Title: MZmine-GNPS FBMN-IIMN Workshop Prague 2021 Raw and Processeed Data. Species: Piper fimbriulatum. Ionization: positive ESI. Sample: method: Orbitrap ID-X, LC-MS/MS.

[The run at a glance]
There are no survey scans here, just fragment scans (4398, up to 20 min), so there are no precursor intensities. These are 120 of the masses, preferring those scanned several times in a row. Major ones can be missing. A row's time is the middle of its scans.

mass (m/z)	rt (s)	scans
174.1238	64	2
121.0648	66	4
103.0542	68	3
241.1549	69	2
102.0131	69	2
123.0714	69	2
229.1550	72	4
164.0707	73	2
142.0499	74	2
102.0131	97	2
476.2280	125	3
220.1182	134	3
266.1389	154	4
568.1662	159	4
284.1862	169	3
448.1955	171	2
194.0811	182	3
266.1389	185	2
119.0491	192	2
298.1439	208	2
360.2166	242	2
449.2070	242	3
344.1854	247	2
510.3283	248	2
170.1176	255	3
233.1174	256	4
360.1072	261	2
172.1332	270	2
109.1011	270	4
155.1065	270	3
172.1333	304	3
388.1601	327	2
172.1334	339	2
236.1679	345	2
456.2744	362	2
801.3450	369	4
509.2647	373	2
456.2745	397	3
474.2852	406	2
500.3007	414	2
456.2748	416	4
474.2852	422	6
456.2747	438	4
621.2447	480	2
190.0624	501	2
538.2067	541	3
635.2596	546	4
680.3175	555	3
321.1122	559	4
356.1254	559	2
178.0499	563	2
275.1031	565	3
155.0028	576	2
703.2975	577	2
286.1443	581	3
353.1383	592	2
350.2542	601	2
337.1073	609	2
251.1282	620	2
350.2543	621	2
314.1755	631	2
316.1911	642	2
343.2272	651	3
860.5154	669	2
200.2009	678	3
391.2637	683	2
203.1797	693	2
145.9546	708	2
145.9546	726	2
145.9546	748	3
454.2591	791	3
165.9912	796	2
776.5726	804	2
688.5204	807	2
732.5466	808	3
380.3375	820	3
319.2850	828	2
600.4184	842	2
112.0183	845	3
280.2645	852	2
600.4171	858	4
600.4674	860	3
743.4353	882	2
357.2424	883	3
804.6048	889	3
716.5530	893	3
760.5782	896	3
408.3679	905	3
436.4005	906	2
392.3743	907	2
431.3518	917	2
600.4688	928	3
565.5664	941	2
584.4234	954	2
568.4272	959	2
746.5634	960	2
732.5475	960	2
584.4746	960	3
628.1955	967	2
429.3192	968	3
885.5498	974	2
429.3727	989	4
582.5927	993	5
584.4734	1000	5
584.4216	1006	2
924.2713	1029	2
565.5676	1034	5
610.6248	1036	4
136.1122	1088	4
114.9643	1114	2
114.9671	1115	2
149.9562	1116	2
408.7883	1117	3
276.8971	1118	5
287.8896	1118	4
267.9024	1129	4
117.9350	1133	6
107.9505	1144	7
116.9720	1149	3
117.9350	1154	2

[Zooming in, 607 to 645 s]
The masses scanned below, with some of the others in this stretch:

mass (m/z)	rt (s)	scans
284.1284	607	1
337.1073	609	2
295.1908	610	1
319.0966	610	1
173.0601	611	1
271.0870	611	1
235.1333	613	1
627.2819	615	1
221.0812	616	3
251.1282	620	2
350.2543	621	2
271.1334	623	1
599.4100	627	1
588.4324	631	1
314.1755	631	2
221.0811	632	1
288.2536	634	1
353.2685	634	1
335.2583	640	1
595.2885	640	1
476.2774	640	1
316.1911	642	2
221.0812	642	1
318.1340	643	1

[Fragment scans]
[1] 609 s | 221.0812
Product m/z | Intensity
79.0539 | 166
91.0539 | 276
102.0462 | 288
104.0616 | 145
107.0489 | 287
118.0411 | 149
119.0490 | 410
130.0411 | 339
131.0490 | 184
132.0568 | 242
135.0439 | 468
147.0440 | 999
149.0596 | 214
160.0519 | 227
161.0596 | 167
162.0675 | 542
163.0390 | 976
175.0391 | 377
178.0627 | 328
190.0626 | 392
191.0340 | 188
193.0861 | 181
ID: Ion formula C12H13O4+; adduct and structure open. Possibly formed in the source. Estimated probability 1.00.
Peaks:
  193.0861 C11H13O3+ (loss of CO)
  191.0340 C10H7O4+ (loss of C2H6)
  190.0626 C11H10O3+•
  178.0627 C10H10O3+•
  175.0391 C10H7O3+ (loss of C2H6O)
  163.0390 C9H7O3+ (loss of C3H6O)
  162.0675 C10H10O2+•
  161.0596 C10H9O2+ (loss of C2H4O2)
  160.0519 C10H8O2+•
  149.0596 C9H9O2+ (loss of C3H4O2)
  147.0440 C9H7O2+ (loss of C3H6O2)
  135.0439 C8H7O2+ (loss of C4H6O2)
  132.0568 C9H8O+•
  131.0490 C9H7O+ (loss of C3H6O3)
  130.0411 C9H6O+•
  119.0490 C8H7O+ (loss of C4H6O3)
  118.0411 C8H6O+•
  107.0489 C7H7O+ (loss of C5H6O3)
  104.0616 C8H8+•
  102.0462 C8H6+•
  91.0539 C7H7+ (loss of C5H6O4)
  79.0539 C6H7+ (loss of C6H6O4)

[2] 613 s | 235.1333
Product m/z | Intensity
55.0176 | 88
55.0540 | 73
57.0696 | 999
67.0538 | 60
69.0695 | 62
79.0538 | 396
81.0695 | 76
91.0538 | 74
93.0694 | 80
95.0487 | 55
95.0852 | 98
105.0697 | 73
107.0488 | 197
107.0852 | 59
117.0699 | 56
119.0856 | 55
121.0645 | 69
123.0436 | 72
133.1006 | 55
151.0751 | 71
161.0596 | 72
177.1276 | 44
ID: Ion C14H19O3+, likely [M+H]+ of C14H18O3; structure open. Estimated probability 0.82.
Peaks:
  177.1276 C12H17O+ (loss of C2H2O2)
  161.0596 C10H9O2+ (loss of C4H10O)
  151.0751 C9H11O2+ (loss of C5H8O)
  133.1006 C10H13+ (loss of C4H6O3)
  123.0436 C7H7O2+ (loss of C7H12O)
  121.0645 C8H9O+ (loss of C6H10O2)
  119.0856 C9H11+ (loss of C5H8O3)
  117.0699 C9H9+ (loss of C5H10O3)
  107.0852 C8H11+ (loss of C6H8O3)
  107.0488 C7H7O+ (loss of C7H12O2)
  105.0697 C8H9+ (loss of C6H10O3)
  95.0852 C7H11+ (loss of C7H8O3)
  95.0487 C6H7O+ (loss of C8H12O2)
  93.0694 C7H9+ (loss of C7H10O3)
  91.0538 C7H7+ (loss of C7H12O3)
  81.0695 C6H9+ (loss of C8H10O3)
  79.0538 C6H7+ (loss of C8H12O3)
  69.0695 C5H9+ (loss of C9H10O3)
  67.0538 C5H7+ (loss of C9H12O3)
  57.0696 C4H9+ (loss of C10H10O3)
  55.0540 C4H7+ (loss of C10H12O3)
  55.0176 C3H3O+ (loss of C11H16O2)

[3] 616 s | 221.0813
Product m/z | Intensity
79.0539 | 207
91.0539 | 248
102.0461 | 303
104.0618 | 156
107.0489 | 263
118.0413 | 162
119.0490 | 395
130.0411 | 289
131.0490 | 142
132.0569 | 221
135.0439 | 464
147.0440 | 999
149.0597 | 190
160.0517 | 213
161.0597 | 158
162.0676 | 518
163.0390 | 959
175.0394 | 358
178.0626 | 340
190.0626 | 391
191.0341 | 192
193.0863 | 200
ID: Ion formula C12H13O4+; adduct and structure open. Estimated probability 1.00. Likely class: Cinnamic acids and derivatives. Possibly formed in the source.
Peaks:
  193.0863 C11H13O3+ (loss of CO)
  191.0341 C10H7O4+ (loss of C2H6)
  190.0626 C11H10O3+•
  178.0626 C10H10O3+•
  175.0394 C10H7O3+ (loss of C2H6O)
  163.0390 C9H7O3+ (loss of C3H6O)
  162.0676 C10H10O2+•
  161.0597 C10H9O2+ (loss of C2H4O2)
  160.0517 C10H8O2+•
  149.0597 C9H9O2+ (loss of C3H4O2)
  147.0440 C9H7O2+ (loss of C3H6O2)
  135.0439 C8H7O2+ (loss of C4H6O2)
  132.0569 C9H8O+•
  131.0490 C9H7O+ (loss of C3H6O3)
  130.0411 C9H6O+•
  119.0490 C8H7O+ (loss of C4H6O3)
  118.0413 C8H6O+•
  107.0489 C7H7O+ (loss of C5H6O3)
  104.0618 C8H8+•
  102.0461 C8H6+•
  91.0539 C7H7+ (loss of C5H6O4)
  79.0539 C6H7+ (loss of C6H6O4)

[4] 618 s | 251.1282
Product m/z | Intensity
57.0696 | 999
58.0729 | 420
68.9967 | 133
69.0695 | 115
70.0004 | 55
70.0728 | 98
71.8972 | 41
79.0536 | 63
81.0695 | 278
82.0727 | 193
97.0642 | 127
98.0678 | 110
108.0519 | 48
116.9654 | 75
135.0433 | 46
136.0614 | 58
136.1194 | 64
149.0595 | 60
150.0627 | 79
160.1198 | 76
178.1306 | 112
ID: Ion formula C14H19O4+; adduct and structure open. Estimated probability 0.91.
Peaks:
  149.0595 C9H9O2+ (loss of C5H10O2)
  135.0433 C8H7O2+ (loss of C6H12O2)
  97.0642 C6H9O+ (loss of C8H10O3)
  81.0695 C6H9+ (loss of C8H10O4)
  79.0536 C6H7+ (loss of C8H12O4)
  69.0695 C5H9+ (loss of C9H10O4)
  68.9967 C3HO2+ (loss of C11H18O2)
  57.0696 C4H9+ (loss of C10H10O4)

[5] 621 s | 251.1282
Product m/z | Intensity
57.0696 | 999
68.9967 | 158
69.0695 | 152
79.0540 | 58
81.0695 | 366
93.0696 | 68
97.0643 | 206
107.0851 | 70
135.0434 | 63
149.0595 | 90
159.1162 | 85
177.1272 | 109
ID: Ion C14H19O4+, likely [M+H]+ of C14H18O4; structure open. Estimated probability 0.99.
Ranked candidates for C14H18O4 [M+H]+:
  10% 3,6-ditert-butylfuro[3,2-b]furan-2,5-dione, CC(C)(C)C1=C2OC(=O)C(C(C)(C)C)=C2OC1=O
  7% 1,4-ditert-butylfuro[3,4-c]furan-3,6-dione, CC(C)(C)C1=C2C(=O)OC(C(C)(C)C)=C2C(=O)O1
  6% C=CC1(C)COC(=O)C12OC(C(C)CC)=CC2=O
  77% none of these
Peaks:
  177.1272 C12H17O+ (loss of C2H2O3)
  159.1162 C12H15+ (loss of C2H4O4)
  149.0595 C9H9O2+ (loss of C5H10O2)
  135.0434 C8H7O2+ (loss of C6H12O2)
  107.0851 C8H11+ (loss of C6H8O4)
  97.0643 C6H9O+ (loss of C8H10O3)
  93.0696 C7H9+ (loss of C7H10O4)
  81.0695 C6H9+ (loss of C8H10O4)
  79.0540 C6H7+ (loss of C8H12O4)
  69.0695 C5H9+ (loss of C9H10O4)
  68.9967 C3HO2+ (loss of C11H18O2)
  57.0696 C4H9+ (loss of C10H10O4)

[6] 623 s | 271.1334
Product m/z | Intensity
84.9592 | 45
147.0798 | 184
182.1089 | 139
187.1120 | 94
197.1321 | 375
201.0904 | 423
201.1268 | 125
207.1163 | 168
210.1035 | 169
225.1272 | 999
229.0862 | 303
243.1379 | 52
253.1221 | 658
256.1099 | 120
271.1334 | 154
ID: Ion formula C17H19O3+; adduct and structure open. Estimated probability 0.99.
Peaks:
  271.1334 C17H19O3+ precursor
  253.1221 C17H17O2+ (loss of H2O)
  243.1379 C16H19O2+ (loss of CO)
  229.0862 C14H13O3+ (loss of C3H6)
  225.1272 C16H17O+ (loss of CH2O2)
  210.1035 C15H14O+•
  207.1163 C16H15+ (loss of CH2O2 + H2O)
  201.1268 C14H17O+ (loss of C3H2O2)
  201.0904 C13H13O2+ (loss of C4H6O)
  197.1321 C15H17+ (loss of C2H2O3)
  187.1120 C13H15O+ (loss of C4H4O2)
  182.1089 C14H14+•
  147.0798 C10H11O+ (loss of C7H8O2)

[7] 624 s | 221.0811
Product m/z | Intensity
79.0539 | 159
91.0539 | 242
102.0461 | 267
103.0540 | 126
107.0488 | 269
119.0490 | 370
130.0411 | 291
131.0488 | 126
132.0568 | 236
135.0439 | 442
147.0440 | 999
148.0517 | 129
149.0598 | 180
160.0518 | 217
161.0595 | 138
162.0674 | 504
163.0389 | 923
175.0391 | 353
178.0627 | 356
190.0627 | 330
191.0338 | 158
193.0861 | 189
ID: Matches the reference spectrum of 3,4,5-Trimethoxycinnamic acid. Formula C12H14O5, ion [M+H-H2O]+, structure COc1cc(C=CC(=O)O)cc(OC)c1OC. A positional isomer or stereoisomer could give the same spectrum.
Peaks:
  193.0861 C11H13O3+ (loss of CO)
  191.0338 C10H7O4+ (loss of C2H6)
  190.0627 C11H10O3+•
  178.0627 C10H10O3+•
  175.0391 C10H7O3+ (loss of C2H6O)
  163.0389 C9H7O3+ caffeoyl acylium
  162.0674 C10H10O2+•
  161.0595 C10H9O2+ (loss of C2H4O2)
  160.0518 C10H8O2+•
  149.0598 C9H9O2+ (loss of C3H4O2)
  148.0517 C9H8O2+•
  147.0440 C9H7O2+ coumaroyl acylium
  135.0439 C8H7O2+ (loss of C4H6O2)
  132.0568 C9H8O+•
  131.0488 C9H7O+ (loss of C3H6O3)
  130.0411 C9H6O+•
  119.0490 C8H7O+ (loss of C4H6O3)
  107.0488 C7H7O+ (loss of C5H6O3)
  103.0540 C8H7+ (loss of C4H6O4)
  102.0461 C8H6+•
  91.0539 C7H7+ benzyl/tropylium
  79.0539 C6H7+ (loss of C6H6O4)

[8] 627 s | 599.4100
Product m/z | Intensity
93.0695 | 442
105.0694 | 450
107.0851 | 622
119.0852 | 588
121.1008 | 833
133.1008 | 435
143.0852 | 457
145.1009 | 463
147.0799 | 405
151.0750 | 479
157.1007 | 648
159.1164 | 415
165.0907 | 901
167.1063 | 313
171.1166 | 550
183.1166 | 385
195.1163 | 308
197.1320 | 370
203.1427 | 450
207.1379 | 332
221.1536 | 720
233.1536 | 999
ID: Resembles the [M+H]+ spectrum of Antheraxanthin (CC(C=CC=C(C)C=CC1=C(C)CC(O)CC1(C)C)=CC=CC=C(C)C=CC=C(C)C=CC12OC1(C)CC(O)CC2(C)C, m/z 585.4302); the precursor differs by +O -H2. That gives C40H54O4 ([M+H]+). The scaffold is a hypothesis.
Peaks:
  221.1536 C14H21O2+
  203.1427 C14H19O+
  197.1320 C15H17+
  195.1163 C15H15+
  183.1166 C14H15+
  171.1166 C13H15+
  165.0907 C10H13O2+
  159.1164 C12H15+
  157.1007 C12H13+
  147.0799 C10H11O+
  145.1009 C11H13+
  143.0852 C11H11+
  133.1008 C10H13+
  121.1008 C9H13+
  119.0852 C9H11+
  107.0851 C8H11+
  105.0694 C8H9+
  93.0695 C7H9+

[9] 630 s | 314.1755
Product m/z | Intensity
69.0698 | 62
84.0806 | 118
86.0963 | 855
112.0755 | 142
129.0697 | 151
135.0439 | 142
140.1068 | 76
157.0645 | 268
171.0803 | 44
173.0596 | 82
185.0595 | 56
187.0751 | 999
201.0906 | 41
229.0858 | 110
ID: Ion formula C19H24NO3+; adduct and structure open. Estimated probability 0.95.
Peaks:
  229.0858 C14H13O3+ (loss of C5H11N)
  201.0906 C13H13O2+ (loss of C6H11NO)
  187.0751 C12H11O2+ (loss of C7H13NO)
  185.0595 C12H9O2+ (loss of C7H15NO)
  173.0596 C11H9O2+ (loss of C8H15NO)
  171.0803 C12H11O+ (loss of C7H13NO2)
  157.0645 C11H9O+ (loss of C8H15NO2)
  140.1068 C8H14NO+ (loss of C11H10O2)
  135.0439 C8H7O2+ (loss of C11H17NO)
  129.0697 C10H9+ (loss of C9H15NO3)
  112.0755 C6H10NO+
  86.0963 C5H12N+
  84.0806 C5H10N+
  69.0698 C5H9+

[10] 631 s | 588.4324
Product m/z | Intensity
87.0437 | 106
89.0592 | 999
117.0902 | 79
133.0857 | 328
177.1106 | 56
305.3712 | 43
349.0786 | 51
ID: Ion C28H62NO11+, likely [M+NH4]+ of C28H58O11; structure open. Estimated probability 0.96.
Ranked candidates for C28H58O11 [M+NH4]+:
  35% CCCCCCCCOCCOCCOCCOCCOCCOCCOCCOCCOCCOCCO
  7% CCCCC(CC)COCCOCCOCCOCCOCCOCCOCCOCCOCCOCCO
  58% none of these
Peaks:
  177.1106 C8H17O4+
  133.0857 C6H13O3+
  117.0902 C6H13O2+
  89.0592 C4H9O2+
  87.0437 C4H7O2+

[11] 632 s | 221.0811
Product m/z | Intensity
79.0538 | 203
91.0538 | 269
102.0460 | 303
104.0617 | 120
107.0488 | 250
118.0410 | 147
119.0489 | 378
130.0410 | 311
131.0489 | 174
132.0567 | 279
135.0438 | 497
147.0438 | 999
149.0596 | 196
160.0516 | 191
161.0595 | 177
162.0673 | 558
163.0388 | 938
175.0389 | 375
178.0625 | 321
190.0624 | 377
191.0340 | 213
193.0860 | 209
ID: [M+H-H2O]+ of 3,4,5-Trimethoxycinnamic acid (C12H14O5); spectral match. COc1cc(C=CC(=O)O)cc(OC)c1OC.
Peaks:
  193.0860 C11H13O3+ (loss of CO)
  191.0340 C10H7O4+ (loss of C2H6)
  190.0624 C11H10O3+•
  178.0625 C10H10O3+•
  175.0389 C10H7O3+ (loss of C2H6O)
  163.0388 C9H7O3+ caffeoyl acylium
  162.0673 C10H10O2+•
  161.0595 C10H9O2+ (loss of C2H4O2)
  160.0516 C10H8O2+•
  149.0596 C9H9O2+ (loss of C3H4O2)
  147.0438 C9H7O2+ coumaroyl acylium
  135.0438 C8H7O2+ (loss of C4H6O2)
  132.0567 C9H8O+•
  131.0489 C9H7O+ (loss of C3H6O3)
  130.0410 C9H6O+•
  119.0489 C8H7O+ (loss of C4H6O3)
  118.0410 C8H6O+•
  107.0488 C7H7O+ (loss of C5H6O3)
  102.0460 C8H6+•
  91.0538 C7H7+ benzyl/tropylium
  79.0538 C6H7+ (loss of C6H6O4)

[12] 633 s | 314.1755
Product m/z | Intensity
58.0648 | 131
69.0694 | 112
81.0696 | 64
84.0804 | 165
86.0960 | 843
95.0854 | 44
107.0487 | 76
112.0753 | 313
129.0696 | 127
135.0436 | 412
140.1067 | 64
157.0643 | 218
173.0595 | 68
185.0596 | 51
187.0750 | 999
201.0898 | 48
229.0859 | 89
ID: Ion formula C19H24NO3+; adduct and structure open. Estimated probability 0.95.
Peaks:
  229.0859 C14H13O3+ (loss of C5H11N)
  201.0898 C13H13O2+ (loss of C6H11NO)
  187.0750 C12H11O2+ (loss of C7H13NO)
  185.0596 C12H9O2+ (loss of C7H15NO)
  173.0595 C11H9O2+ (loss of C8H15NO)
  157.0643 C11H9O+ (loss of C8H15NO2)
  140.1067 C8H14NO+ (loss of C11H10O2)
  135.0436 C8H7O2+ (loss of C11H17NO)
  129.0696 C10H9+ (loss of C9H15NO3)
  112.0753 C6H10NO+
  107.0487 C7H7O+
  95.0854 C7H11+
  86.0960 C5H12N+
  84.0804 C5H10N+
  81.0696 C6H9+
  69.0694 C5H9+
  58.0648 C3H8N+

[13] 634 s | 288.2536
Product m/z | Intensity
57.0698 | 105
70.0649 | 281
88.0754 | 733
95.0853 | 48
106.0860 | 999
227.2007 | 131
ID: Putatively Lauryl diethanolamide (C16H33NO3, [M+H]+): CCCCCCCCCCCC(=O)N(CCO)CCO The spectrum does not place double bonds or branches.
Peaks:
  227.2007 C14H27O2+ (loss of C2H7NO)
  106.0860 C4H12NO2+ (loss of C12H22O)
  95.0853 C7H11+
  88.0754 C4H10NO+
  70.0649 C4H8N+
  57.0698 C4H9+

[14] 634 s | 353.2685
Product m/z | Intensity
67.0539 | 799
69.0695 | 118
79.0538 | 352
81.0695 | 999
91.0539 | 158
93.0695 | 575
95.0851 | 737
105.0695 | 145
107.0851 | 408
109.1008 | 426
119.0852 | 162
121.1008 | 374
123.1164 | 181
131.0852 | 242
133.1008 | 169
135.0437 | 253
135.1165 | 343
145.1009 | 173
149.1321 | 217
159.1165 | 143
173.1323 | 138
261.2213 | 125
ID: [M+H]+ of MG 18:3, C21H36O4. Estimated probability 0.92.
Peaks:
  261.2213 C18H29O+ (loss of C3H8O3)
  173.1323 C13H17+
  159.1165 C12H15+
  149.1321 C11H17+
  145.1009 C11H13+
  135.1165 C10H15+
  135.0437 C8H7O2+
  133.1008 C10H13+
  131.0852 C10H11+
  123.1164 C9H15+
  121.1008 C9H13+
  119.0852 C9H11+
  109.1008 C8H13+
  107.0851 C8H11+
  105.0695 C8H9+
  95.0851 C7H11+
  93.0695 C7H9+
  91.0539 C7H7+
  81.0695 C6H9+
  79.0538 C6H7+
  69.0695 C5H9+
  67.0539 C5H7+

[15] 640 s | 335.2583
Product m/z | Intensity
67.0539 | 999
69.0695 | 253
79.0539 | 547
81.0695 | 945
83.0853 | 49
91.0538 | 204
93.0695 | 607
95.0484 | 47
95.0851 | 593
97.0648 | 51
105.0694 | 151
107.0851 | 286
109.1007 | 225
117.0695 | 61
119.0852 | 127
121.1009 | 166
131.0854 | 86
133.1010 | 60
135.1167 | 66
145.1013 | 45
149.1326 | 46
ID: Ion formula C21H35O3+; adduct and structure open. Estimated probability 1.00.
Peaks:
  149.1326 C11H17+ (loss of C10H18O3)
  145.1013 C11H13+ (loss of C10H22O3)
  135.1167 C10H15+
  133.1010 C10H13+
  131.0854 C10H11+
  121.1009 C9H13+
  119.0852 C9H11+
  117.0695 C9H9+
  109.1007 C8H13+
  107.0851 C8H11+
  105.0694 C8H9+
  97.0648 C6H9O+
  95.0851 C7H11+
  95.0484 C6H7O+
  93.0695 C7H9+
  91.0538 C7H7+
  83.0853 C6H11+
  81.0695 C6H9+
  79.0539 C6H7+
  69.0695 C5H9+
  67.0539 C5H7+

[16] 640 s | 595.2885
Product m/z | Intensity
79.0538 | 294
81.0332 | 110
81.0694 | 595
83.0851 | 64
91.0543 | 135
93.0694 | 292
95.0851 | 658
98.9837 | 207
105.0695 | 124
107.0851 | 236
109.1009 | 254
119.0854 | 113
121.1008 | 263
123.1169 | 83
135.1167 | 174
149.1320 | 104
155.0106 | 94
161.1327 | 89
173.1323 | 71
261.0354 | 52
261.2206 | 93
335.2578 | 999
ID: Probably LPI 18:3, C27H47O12P, as [M+H]+. Estimated probability 0.72.
Peaks:
  335.2578 C21H35O3+
  261.2206 C18H29O+
  261.0354 C6H14O9P+
  173.1323 C13H17+
  161.1327 C12H17+
  155.0106 C3H8O5P+
  149.1320 C11H17+
  135.1167 C10H15+
  123.1169 C9H15+
  121.1008 C9H13+
  119.0854 C9H11+
  109.1009 C8H13+
  107.0851 C8H11+
  105.0695 C8H9+
  98.9837 H4O4P+
  95.0851 C7H11+
  93.0694 C7H9+
  91.0543 C7H7+
  83.0851 C6H11+
  81.0694 C6H9+
  81.0332 C5H5O+
  79.0538 C6H7+

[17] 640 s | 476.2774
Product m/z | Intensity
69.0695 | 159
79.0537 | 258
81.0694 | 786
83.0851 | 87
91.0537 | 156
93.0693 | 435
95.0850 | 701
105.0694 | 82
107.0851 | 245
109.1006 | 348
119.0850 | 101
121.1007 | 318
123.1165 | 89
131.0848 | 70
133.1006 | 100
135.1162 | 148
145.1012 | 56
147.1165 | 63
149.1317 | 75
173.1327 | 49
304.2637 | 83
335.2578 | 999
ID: [M+H]+ of LPE 18:3, C23H42NO7P (rule-based lipid annotation). Double-bond position and branching are not determined.
Peaks:
  335.2578 C21H35O3+ (loss of C2H8NO4P)
  304.2637 C20H34NO+ (loss of C3H9O6P)
  173.1327 C13H17+
  149.1317 C11H17+
  147.1165 C11H15+
  145.1012 C11H13+
  135.1162 C10H15+
  133.1006 C10H13+
  131.0848 C10H11+
  123.1165 C9H15+
  121.1007 C9H13+
  119.0850 C9H11+
  109.1006 C8H13+
  107.0851 C8H11+
  105.0694 C8H9+
  95.0850 C7H11+
  93.0693 C7H9+
  91.0537 C7H7+
  83.0851 C6H11+
  81.0694 C6H9+
  79.0537 C6H7+
  69.0695 C5H9+

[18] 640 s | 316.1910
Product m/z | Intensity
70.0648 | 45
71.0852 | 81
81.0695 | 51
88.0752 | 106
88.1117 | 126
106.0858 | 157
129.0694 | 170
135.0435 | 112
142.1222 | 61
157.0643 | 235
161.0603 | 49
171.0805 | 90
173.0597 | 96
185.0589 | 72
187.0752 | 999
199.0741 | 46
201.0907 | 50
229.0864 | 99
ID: Ion formula C19H26NO3+; adduct and structure open. Estimated probability 0.99.
Peaks:
  201.0907 C13H13O2+ (loss of C6H13NO)
  199.0741 C13H11O2+ (loss of C6H15NO)
  187.0752 C12H11O2+ (loss of C7H15NO)
  185.0589 C12H9O2+ (loss of C7H17NO)
  173.0597 C11H9O2+ (loss of C8H17NO)
  171.0805 C12H11O+ (loss of C7H15NO2)
  157.0643 C11H9O+ (loss of C8H17NO2)
  142.1222 C8H16NO+ (loss of C11H10O2)
  135.0435 C8H7O2+ (loss of C11H19NO)
  129.0694 C10H9+ (loss of C9H17NO3)
  106.0858 C4H12NO2+
  88.1117 C5H14N+
  88.0752 C4H10NO+
  81.0695 C6H9+
  71.0852 C5H11+
  70.0648 C4H8N+

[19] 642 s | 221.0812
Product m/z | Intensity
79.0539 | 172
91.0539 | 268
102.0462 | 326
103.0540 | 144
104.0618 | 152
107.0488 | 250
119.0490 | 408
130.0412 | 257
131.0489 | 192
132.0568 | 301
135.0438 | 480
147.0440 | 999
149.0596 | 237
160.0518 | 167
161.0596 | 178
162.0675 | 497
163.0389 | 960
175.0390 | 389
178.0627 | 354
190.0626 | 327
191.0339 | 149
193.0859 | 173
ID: Ion formula C12H13O4+; adduct and structure open. Possibly formed in the source. Estimated probability 1.00.
Peaks:
  193.0859 C11H13O3+ (loss of CO)
  191.0339 C10H7O4+ (loss of C2H6)
  190.0626 C11H10O3+•
  178.0627 C10H10O3+•
  175.0390 C10H7O3+ (loss of C2H6O)
  163.0389 C9H7O3+ (loss of C3H6O)
  162.0675 C10H10O2+•
  161.0596 C10H9O2+ (loss of C2H4O2)
  160.0518 C10H8O2+•
  149.0596 C9H9O2+ (loss of C3H4O2)
  147.0440 C9H7O2+ (loss of C3H6O2)
  135.0438 C8H7O2+ (loss of C4H6O2)
  132.0568 C9H8O+•
  131.0489 C9H7O+ (loss of C3H6O3)
  130.0412 C9H6O+•
  119.0490 C8H7O+ (loss of C4H6O3)
  107.0488 C7H7O+ (loss of C5H6O3)
  104.0618 C8H8+•
  103.0540 C8H7+ (loss of C4H6O4)
  102.0462 C8H6+•
  91.0539 C7H7+ (loss of C5H6O4)
  79.0539 C6H7+ (loss of C6H6O4)

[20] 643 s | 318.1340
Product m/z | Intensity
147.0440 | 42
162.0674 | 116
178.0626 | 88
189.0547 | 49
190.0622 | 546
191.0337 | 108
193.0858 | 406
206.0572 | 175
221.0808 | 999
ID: [M+H]+, C17H19NO5, C1=CC(=O)N(C(=O)C=Cc2cc(OC)c(OC)c(OC)c2)CC1, Piperlongumine [level 2] Stereochemistry is not determined.
Peaks:
  221.0808 C12H13O4+ (loss of C5H7NO)
  206.0572 C11H10O4+•
  193.0858 C11H13O3+ (loss of C6H7NO2)
  191.0337 C10H7O4+ (loss of C7H13NO)
  190.0622 C11H10O3+•
  189.0547 C11H9O3+ (loss of C6H11NO2)
  162.0674 C10H10O2+•
  147.0440 C9H7O2+ coumaroyl acylium

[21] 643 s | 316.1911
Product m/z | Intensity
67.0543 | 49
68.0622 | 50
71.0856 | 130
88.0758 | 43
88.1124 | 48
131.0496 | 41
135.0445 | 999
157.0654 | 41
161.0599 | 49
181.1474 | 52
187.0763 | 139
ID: Ion formula C19H26NO3+; adduct and structure open. A better scan would help confirm this. Estimated probability 0.97.
Peaks:
  161.0599 C10H9O2+ (loss of C9H17NO)
  135.0445 C8H7O2+ (loss of C11H19NO)
  131.0496 C9H7O+ (loss of C10H19NO2)
  88.1124 C5H14N+
  88.0758 C4H10NO+
  71.0856 C5H11+
  67.0543 C5H7+

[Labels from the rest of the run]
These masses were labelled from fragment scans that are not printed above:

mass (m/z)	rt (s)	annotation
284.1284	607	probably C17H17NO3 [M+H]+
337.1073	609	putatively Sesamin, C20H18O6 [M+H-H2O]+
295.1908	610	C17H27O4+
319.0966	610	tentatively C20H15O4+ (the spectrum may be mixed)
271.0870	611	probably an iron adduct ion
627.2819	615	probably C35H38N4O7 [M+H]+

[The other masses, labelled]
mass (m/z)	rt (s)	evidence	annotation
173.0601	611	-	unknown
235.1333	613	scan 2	probably C14H18O3 [M+H]+
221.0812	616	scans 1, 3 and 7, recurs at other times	putatively 3,4,5-Trimethoxycinnamic acid, C12H14O5 [M+H-H2O]+ (perhaps background, or a peak's tail)
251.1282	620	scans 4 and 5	probably C14H18O4 [M+H]+
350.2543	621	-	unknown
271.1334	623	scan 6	C17H19O3+
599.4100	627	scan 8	probably C40H54O4 [M+H]+
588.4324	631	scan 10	probably C28H58O11 [M+NH4]+
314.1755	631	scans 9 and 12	C19H24NO3+
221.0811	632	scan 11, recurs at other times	putatively 3,4,5-Trimethoxycinnamic acid, C12H14O5 [M+H-H2O]+ (perhaps background, or a peak's tail)
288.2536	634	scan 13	putatively Lauryl diethanolamide or an isomer, C16H33NO3 [M+H]+, usually a lab contaminant
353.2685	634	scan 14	MG 18:3, C21H36O4 [M+H]+
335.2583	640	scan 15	C21H35O3+
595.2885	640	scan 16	likely LPI 18:3, C27H47O12P [M+H]+
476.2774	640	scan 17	LPE 18:3, C23H42NO7P [M+H]+
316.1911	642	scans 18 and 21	C19H26NO3+
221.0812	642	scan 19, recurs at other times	C12H13O4+ (perhaps background, or a peak's tail)
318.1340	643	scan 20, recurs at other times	putatively Piperlongumine, C17H19NO5 [M+H]+ (perhaps background, or a peak's tail)